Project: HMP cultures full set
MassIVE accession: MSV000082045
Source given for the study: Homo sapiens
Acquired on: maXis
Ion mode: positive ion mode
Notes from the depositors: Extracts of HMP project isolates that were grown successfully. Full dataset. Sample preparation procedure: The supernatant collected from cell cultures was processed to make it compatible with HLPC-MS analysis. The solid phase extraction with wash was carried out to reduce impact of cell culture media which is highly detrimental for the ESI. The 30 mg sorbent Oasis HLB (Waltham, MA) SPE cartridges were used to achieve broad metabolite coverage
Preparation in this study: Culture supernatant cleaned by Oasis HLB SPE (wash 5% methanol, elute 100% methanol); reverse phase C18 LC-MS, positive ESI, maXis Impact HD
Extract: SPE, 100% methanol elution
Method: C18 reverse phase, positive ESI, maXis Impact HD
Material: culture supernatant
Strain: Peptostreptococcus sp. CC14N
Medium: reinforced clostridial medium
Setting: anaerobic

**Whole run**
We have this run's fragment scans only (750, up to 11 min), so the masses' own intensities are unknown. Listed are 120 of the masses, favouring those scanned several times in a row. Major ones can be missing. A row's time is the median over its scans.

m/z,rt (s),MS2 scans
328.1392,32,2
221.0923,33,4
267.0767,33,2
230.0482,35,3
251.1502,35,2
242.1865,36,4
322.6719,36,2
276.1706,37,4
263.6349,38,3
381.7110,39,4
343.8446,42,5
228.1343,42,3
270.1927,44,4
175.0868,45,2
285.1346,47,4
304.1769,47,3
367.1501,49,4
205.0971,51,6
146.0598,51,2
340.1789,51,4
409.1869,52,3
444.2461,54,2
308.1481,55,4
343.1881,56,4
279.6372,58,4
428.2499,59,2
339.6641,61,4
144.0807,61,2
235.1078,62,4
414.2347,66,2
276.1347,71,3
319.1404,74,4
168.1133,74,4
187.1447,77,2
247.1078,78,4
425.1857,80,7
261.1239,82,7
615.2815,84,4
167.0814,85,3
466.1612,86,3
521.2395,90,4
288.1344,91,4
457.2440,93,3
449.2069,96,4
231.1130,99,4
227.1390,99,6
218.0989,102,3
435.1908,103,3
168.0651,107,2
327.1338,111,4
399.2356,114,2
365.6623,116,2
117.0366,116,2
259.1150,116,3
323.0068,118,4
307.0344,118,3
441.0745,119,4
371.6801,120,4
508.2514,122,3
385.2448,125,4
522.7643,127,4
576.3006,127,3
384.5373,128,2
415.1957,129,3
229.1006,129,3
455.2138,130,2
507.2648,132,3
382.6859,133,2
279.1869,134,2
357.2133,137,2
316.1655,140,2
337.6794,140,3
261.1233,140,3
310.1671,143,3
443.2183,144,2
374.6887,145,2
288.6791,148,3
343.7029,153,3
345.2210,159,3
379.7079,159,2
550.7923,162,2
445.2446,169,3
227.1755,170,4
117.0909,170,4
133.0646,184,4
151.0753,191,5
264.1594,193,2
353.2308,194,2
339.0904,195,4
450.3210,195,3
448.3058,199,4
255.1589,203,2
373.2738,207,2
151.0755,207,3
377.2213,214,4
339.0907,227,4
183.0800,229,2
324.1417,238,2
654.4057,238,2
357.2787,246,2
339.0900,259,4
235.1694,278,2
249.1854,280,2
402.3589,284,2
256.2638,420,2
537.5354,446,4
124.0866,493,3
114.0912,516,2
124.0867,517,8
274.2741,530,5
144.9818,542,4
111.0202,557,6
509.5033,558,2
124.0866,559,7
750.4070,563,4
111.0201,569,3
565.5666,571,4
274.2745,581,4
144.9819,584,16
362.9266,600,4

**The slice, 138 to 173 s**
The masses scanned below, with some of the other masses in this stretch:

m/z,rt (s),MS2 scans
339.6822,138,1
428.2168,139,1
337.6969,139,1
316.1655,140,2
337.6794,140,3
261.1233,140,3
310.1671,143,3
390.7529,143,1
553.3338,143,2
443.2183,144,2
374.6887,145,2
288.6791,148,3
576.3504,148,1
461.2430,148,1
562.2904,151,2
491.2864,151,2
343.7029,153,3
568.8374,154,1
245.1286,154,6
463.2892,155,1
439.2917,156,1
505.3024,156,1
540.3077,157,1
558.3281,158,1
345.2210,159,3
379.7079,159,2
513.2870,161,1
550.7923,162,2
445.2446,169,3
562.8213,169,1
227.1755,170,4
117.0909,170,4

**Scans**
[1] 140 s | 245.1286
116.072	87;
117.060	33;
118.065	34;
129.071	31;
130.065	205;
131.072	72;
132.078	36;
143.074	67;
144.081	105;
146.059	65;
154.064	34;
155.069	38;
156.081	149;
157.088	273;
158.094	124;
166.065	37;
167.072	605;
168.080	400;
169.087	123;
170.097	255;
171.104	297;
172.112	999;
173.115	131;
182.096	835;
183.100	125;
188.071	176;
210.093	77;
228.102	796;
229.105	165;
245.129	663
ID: Ion formula C14H17N2O2+; adduct and structure open. Confidence 1.00.
Fragment ions:
  245.129 C14H17N2O2+ precursor
  228.102 C14H14NO2+
  188.071 C11H10NO2+
  182.096 C13H12N+
  172.112 C12H14N+
  171.104 C12H13N+•
  170.097 C12H12N+
  168.080 C12H10N+
  167.072 C12H9N+•
  157.088 C11H11N+•
  156.081 C11H10N+
  146.059 C9H8NO+
  144.081 C10H10N+
  130.065 C9H8N+
  116.072 C5H10NO2+

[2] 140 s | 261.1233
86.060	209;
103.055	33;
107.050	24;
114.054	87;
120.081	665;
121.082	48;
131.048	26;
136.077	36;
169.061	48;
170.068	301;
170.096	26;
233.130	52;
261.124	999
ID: Formula C14H16N2O3, ion [M+H]+. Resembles cyclo(Phe-4-Hyp) (O=C1NC(Cc2ccccc2)C(=O)N2CC(O)CC12) but not peak for peak; possibly an isomer.
Fragment ions:
  261.124 C14H17N2O3+ precursor
  233.130 C13H17N2O2+
  170.068 C7H10N2O3+•
  131.048 C9H7O+
  120.081 C8H10N+
  114.054 C5H8NO2+
  103.055 C8H7+

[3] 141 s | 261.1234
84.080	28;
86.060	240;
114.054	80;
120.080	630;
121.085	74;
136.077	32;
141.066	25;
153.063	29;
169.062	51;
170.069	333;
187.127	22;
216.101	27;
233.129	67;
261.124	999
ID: Formula C14H16N2O3, ion [M+H]+. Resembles cyclo(Phe-4-Hyp) (O=C1NC(Cc2ccccc2)C(=O)N2CC(O)CC12) but not peak for peak; possibly an isomer. Class: Organic acids and derivatives > Carboxylic acids and derivatives.
Fragment ions:
  261.124 C14H17N2O3+ precursor
  233.129 C13H17N2O2+
  170.069 C7H10N2O3+•
  120.080 C8H10N+
  114.054 C5H8NO2+

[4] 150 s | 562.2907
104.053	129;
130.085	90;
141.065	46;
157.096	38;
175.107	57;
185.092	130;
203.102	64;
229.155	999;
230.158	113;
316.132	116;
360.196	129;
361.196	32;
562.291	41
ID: Ion C24H44N5O8S+, likely [M+H]+ of C24H43N5O8S; structure open. Confidence 0.90.
Fragment ions:
  562.291 C24H44N5O8S+ precursor
  316.132 C13H22N3O4S+
  229.155 C11H21N2O3+
  203.102 C8H15N2O4+
  185.092 C8H13N2O3+
  175.107 C7H15N2O3+
  141.065 C6H9N2O2+
  130.085 C6H12NO2+
  104.053 C4H10NS+

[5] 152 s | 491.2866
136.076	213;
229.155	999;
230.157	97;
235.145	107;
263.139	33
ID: Ion formula C25H39N4O6+; adduct and structure open. Confidence 0.99. Class: Carboxylic acids and derivatives.
Fragment ions:
  235.145 C13H19N2O2+
  229.155 C11H21N2O3+
  136.076 C8H10NO+

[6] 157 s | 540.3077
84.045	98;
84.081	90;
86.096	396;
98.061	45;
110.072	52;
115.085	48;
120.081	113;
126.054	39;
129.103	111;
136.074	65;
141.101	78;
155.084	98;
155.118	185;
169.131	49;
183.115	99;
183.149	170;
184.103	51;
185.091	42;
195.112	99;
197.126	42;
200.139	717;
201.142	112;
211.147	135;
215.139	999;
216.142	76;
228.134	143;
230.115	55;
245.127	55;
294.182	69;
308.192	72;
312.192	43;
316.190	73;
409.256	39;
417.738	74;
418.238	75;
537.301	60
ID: Small ions: 129.103 C6H13N2O+, 120.081 C8H10N+, 86.096 C5H12N+, 84.081 C5H10N+, 84.045 C4H6NO+. Possible markers: 86.096 (leucine or isoleucine immonium). Formula: undetermined. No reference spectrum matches.

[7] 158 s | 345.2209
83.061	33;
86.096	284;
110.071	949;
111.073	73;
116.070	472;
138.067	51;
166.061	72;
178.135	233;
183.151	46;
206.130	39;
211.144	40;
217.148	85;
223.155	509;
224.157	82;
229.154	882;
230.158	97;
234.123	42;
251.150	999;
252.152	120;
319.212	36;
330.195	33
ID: Reads as magnesium adduct ion (MgC13H34N2O5Na+). Confidence 0.51.

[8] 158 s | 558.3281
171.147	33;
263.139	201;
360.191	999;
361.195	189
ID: Likely CC(C)C(N)C(=O)NC(C(=O)N1CCCC1C(=O)N1CCCC1C(=O)NC(Cc1ccccc1)C(=O)O)C(C)C or a close isomer (C29H43N5O6, [M+H]+). Confidence 0.78.
Fragment ions:
  360.191 C19H26N3O4+
  263.139 C14H19N2O3+

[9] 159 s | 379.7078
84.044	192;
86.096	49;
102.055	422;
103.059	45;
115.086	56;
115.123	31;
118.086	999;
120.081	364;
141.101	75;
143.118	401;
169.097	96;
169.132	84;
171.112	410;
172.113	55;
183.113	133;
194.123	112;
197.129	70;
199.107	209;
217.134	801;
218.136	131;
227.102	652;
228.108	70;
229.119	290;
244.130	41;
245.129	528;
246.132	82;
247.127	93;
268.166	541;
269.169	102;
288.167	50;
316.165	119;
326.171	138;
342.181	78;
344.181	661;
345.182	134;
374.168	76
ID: Small ions: 120.081 C8H10N+, 118.086 C5H12NO2+, 115.086 C5H11N2O+, 102.055 C4H8NO2+, 84.044 C4H6NO+. Possible markers: 120.081 (phenylalanine immonium), 84.044 (glutamate or glutamine fragment). Formula: undetermined. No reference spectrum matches.

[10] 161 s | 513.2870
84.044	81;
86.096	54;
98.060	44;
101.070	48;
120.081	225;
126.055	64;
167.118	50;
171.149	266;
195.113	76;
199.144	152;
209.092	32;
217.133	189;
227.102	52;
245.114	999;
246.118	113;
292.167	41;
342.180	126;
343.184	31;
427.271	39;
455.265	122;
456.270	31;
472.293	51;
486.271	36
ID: Small ions: 120.081 C8H10N+, 86.096 C5H12N+, 84.044 C4H6NO+. Possible markers: 120.081 (phenylalanine immonium). Formula: undetermined. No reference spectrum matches.

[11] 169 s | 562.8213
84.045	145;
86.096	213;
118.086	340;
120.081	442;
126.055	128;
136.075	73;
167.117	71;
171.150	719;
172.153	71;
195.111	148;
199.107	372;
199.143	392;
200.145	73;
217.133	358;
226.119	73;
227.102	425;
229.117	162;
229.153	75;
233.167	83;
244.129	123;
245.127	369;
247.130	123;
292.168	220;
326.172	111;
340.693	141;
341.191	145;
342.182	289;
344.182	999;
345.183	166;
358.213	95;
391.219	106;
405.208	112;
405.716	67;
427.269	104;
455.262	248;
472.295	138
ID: Small ions: 171.150 C9H19N2O+, 120.081 C8H10N+, 118.086 C5H12NO2+, 86.096 C5H12N+, 84.045 C4H6NO+. Possible markers: 120.081 (phenylalanine immonium), 86.096 (leucine or isoleucine immonium). Formula: undetermined. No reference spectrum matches.

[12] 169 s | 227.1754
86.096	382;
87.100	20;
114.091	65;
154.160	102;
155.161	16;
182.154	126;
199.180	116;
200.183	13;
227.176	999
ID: [M+H]+ of C12H22N2O2; a weak lead is Cyclo(L-leucyl-leucyl), CC(C)CC1NC(=O)C(CC(C)C)NC1=O or something close to it. Confidence 0.51. Class: Carboxylic acids and derivatives.
Fragment ions:
  227.176 C12H23N2O2+ precursor
  199.180 C11H23N2O+
  182.154 C11H20NO+
  154.160 C10H20N+
  114.091 C6H12NO+
  86.096 C5H12N+

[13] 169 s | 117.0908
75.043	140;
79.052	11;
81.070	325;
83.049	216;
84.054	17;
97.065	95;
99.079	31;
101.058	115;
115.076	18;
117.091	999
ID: Ion C6H13O2+, likely [M+H]+ of C6H12O2; structure open. Confidence 0.87.
Structure candidates for C6H12O2 [M+H]+, most likely first:
  CCC(C)CC(=O)O: 23%
  hexanoate, CCCCCC(=O)O: 14%
  Methyl isovalerate, COC(=O)CC(C)C: 14%
  4-Methylvaleric acid, CC(C)CCC(=O)O: 12%
  2-Methylvaleric Acid, CCCC(C)C(=O)O: 6%
  not listed: 31%
Fragment ions:
  117.091 C6H13O2+ precursor
  101.058 C5H9O2+
  99.079 C6H11O+
  83.049 C5H7O+
  81.070 C6H9+
  75.043 C3H7O2+

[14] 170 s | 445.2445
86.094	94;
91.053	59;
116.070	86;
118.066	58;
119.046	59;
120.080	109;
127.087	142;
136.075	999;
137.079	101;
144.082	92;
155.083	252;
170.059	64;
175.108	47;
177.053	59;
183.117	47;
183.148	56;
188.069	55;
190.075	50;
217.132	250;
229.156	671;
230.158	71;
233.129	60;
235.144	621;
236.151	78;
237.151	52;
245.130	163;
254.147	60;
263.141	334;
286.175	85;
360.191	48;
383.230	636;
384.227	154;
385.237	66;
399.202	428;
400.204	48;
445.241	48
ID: Precursor loses C2H6O to 399.202. Small ions: 144.082 C10H10N+, 127.087 C6H11N2O+, 120.080 C8H10N+, 118.066 C8H8N+, 116.070 C5H10NO2+. Formula: undetermined. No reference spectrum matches.

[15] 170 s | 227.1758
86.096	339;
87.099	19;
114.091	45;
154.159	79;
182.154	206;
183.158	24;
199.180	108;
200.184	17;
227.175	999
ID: [M+H]+ of C12H22N2O2; a weak lead is Cyclo(L-leucyl-leucyl), CC(C)CC1NC(=O)C(CC(C)C)NC1=O or something close to it. Confidence 0.51. Class: Carboxylic acids and derivatives.
Fragment ions:
  227.175 C12H23N2O2+ precursor
  199.180 C11H23N2O+
  182.154 C11H20NO+
  154.159 C10H20N+
  114.091 C6H12NO+
  86.096 C5H12N+

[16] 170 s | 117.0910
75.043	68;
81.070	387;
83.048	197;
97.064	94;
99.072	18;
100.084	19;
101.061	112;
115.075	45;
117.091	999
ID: Ion C6H13O2+, likely [M+H]+ of C6H12O2; structure open. Confidence 0.87.
Structure candidates for C6H12O2 [M+H]+, most likely first:
  CCC(C)CC(=O)O: 23%
  hexanoate, CCCCCC(=O)O: 14%
  Methyl isovalerate, COC(=O)CC(C)C: 14%
  4-Methylvaleric acid, CC(C)CCC(=O)O: 12%
  2-Methylvaleric Acid, CCCC(C)C(=O)O: 6%
  not listed: 31%
Fragment ions:
  117.091 C6H13O2+ precursor
  101.061 C5H9O2+
  83.048 C5H7O+
  81.070 C6H9+
  75.043 C3H7O2+

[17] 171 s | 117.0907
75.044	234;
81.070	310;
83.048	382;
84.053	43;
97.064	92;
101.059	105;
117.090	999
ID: Ion C6H13O2+, likely [M+H]+ of C6H12O2; structure open. Confidence 0.87.
Structure candidates for C6H12O2 [M+H]+, most likely first:
  CCC(C)CC(=O)O: 23%
  hexanoate, CCCCCC(=O)O: 14%
  Methyl isovalerate, COC(=O)CC(C)C: 14%
  4-Methylvaleric acid, CC(C)CCC(=O)O: 12%
  2-Methylvaleric Acid, CCCC(C)C(=O)O: 6%
  not listed: 31%
Fragment ions:
  117.090 C6H13O2+ precursor
  101.059 C5H9O2+
  83.048 C5H7O+
  81.070 C6H9+
  75.044 C3H7O2+

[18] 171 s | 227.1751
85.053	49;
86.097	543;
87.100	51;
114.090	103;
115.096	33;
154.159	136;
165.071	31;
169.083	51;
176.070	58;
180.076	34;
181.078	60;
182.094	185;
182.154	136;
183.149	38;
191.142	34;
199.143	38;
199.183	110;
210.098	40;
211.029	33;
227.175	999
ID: Ion formula C12H23N2O2+; adduct and structure open. Confidence 0.97. Class: Carboxylic acids and derivatives. A better scan would help confirm this.
Structure candidates, most likely first:
  Leucylleucine, CC(C)CC(N)C(=O)NC(CC(C)C)C(=O)O as [M+H-H2O]+: 23%
  Cyclo(L-leucyl-leucyl), CC(C)CC1NC(=O)C(CC(C)C)NC1=O as [M+H]+: 10%
  Cyclo-(Leu-Ile), CCC(C)C1N=C(O)C(CC(C)C)N=C1O as [M+H]+: 8%
  not listed: 59%
Fragment ions:
  227.175 C12H23N2O2+ precursor
  199.143 C10H19N2O2+
  183.149 C10H19N2O+
  182.154 C11H20NO+
  154.159 C10H20N+
  114.090 C6H12NO+
  86.097 C5H12N+

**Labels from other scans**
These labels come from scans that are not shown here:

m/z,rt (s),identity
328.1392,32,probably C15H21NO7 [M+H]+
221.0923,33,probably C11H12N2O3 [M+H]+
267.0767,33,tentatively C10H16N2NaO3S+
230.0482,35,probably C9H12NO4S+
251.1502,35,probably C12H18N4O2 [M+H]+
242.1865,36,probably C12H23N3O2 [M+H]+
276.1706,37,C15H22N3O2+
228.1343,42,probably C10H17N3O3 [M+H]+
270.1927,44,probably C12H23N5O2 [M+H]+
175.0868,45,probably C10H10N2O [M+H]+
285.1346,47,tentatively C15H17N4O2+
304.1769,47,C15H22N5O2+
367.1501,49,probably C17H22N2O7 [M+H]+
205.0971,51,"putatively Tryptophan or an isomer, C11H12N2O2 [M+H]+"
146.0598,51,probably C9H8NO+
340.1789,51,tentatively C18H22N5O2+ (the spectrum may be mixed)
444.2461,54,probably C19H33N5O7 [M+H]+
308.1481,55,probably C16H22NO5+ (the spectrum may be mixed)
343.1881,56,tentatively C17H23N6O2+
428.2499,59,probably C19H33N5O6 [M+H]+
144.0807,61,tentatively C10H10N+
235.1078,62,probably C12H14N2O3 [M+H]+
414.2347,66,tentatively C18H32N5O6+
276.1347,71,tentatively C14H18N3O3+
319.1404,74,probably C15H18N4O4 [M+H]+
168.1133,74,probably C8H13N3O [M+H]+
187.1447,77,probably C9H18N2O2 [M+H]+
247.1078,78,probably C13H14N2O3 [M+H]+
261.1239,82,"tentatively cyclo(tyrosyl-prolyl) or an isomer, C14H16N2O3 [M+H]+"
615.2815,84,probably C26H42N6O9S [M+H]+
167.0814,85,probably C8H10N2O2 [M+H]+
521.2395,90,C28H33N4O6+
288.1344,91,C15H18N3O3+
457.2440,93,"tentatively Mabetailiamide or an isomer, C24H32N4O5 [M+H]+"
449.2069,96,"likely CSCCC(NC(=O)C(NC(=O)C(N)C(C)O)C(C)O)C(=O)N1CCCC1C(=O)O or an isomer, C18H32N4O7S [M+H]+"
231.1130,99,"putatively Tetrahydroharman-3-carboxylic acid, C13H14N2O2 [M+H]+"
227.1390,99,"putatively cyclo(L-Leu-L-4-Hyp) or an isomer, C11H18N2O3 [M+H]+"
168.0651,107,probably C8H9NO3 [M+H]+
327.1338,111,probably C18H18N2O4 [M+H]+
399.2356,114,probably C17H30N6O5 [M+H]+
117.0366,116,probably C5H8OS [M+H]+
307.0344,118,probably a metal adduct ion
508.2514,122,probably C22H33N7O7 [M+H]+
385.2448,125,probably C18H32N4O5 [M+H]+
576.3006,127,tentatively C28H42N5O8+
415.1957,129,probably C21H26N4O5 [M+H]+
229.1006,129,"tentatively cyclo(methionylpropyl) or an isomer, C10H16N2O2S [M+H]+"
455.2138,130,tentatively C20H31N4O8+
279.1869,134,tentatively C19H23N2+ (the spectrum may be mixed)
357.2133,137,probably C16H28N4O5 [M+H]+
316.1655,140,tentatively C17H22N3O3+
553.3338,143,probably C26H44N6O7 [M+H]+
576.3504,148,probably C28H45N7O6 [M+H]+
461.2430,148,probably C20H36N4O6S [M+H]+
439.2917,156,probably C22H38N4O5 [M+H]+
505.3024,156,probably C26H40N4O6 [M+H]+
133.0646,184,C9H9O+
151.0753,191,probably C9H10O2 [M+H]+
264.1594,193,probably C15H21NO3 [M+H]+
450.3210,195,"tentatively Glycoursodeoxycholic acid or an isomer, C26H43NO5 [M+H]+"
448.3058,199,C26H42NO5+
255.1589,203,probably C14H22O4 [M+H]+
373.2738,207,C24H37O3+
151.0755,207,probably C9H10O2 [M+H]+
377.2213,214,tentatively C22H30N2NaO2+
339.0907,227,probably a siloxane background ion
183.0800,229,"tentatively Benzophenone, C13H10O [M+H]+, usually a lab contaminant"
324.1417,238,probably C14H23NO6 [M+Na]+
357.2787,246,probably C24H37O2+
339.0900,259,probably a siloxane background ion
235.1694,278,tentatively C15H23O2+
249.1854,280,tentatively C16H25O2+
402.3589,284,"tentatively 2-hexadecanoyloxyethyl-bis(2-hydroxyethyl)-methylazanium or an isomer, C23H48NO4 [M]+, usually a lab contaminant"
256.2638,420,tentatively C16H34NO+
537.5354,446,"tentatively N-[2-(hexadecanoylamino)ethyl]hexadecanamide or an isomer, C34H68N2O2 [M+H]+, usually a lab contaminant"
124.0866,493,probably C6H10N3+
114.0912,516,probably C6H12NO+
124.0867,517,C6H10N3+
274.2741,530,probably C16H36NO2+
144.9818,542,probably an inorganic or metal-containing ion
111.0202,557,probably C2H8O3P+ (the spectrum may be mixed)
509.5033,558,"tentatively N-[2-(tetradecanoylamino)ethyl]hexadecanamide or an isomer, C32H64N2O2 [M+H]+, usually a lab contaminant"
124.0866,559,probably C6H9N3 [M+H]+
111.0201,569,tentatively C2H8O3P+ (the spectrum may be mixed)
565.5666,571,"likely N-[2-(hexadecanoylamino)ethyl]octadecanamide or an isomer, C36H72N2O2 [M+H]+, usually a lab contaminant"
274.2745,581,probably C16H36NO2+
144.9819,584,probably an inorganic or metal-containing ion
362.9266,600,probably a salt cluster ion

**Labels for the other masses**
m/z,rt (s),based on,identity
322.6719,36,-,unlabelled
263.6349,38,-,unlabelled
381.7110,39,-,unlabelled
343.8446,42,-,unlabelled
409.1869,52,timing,probably [2M+H]+ of the molecule that gives 205.0971 (putatively Tryptophan or an isomer)
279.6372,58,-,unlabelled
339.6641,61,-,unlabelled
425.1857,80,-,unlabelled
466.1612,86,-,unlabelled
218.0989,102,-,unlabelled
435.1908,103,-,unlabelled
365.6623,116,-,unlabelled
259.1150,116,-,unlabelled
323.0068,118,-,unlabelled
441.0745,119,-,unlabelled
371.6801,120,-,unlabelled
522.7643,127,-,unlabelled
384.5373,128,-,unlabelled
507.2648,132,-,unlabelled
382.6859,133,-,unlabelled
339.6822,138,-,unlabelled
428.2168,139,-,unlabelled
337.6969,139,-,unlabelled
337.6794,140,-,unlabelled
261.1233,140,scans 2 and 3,"tentatively cyclo(Phe-4-Hyp) or an isomer, C14H16N2O3 [M+H]+"
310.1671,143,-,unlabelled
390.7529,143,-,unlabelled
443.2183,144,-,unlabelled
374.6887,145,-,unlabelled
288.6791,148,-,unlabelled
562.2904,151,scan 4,probably C24H43N5O8S [M+H]+
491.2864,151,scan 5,C25H39N4O6+
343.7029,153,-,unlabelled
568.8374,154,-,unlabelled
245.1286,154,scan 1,C14H17N2O2+
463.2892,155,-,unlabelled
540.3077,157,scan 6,unlabelled
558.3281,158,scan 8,"likely CC(C)C(N)C(=O)NC(C(=O)N1CCCC1C(=O)N1CCCC1C(=O)NC(Cc1ccccc1)C(=O)O)C(C)C or an isomer, C29H43N5O6 [M+H]+"
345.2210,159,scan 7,probably a magnesium adduct ion
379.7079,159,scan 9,unlabelled
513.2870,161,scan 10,unlabelled
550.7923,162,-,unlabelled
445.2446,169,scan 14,unlabelled
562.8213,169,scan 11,unlabelled
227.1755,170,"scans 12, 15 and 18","tentatively Cyclo(L-leucyl-leucyl) or an isomer, C12H22N2O2 [M+H]+"
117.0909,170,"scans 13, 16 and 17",probably C6H12O2 [M+H]+
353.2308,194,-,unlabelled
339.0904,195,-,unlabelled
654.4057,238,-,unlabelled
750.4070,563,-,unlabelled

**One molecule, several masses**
- At 51 s, 2 masses probably come from one molecule, putatively Tryptophan or an isomer (C11H12N2O2): 205.0971 [M+H]+ and 409.1869 [2M+H]+.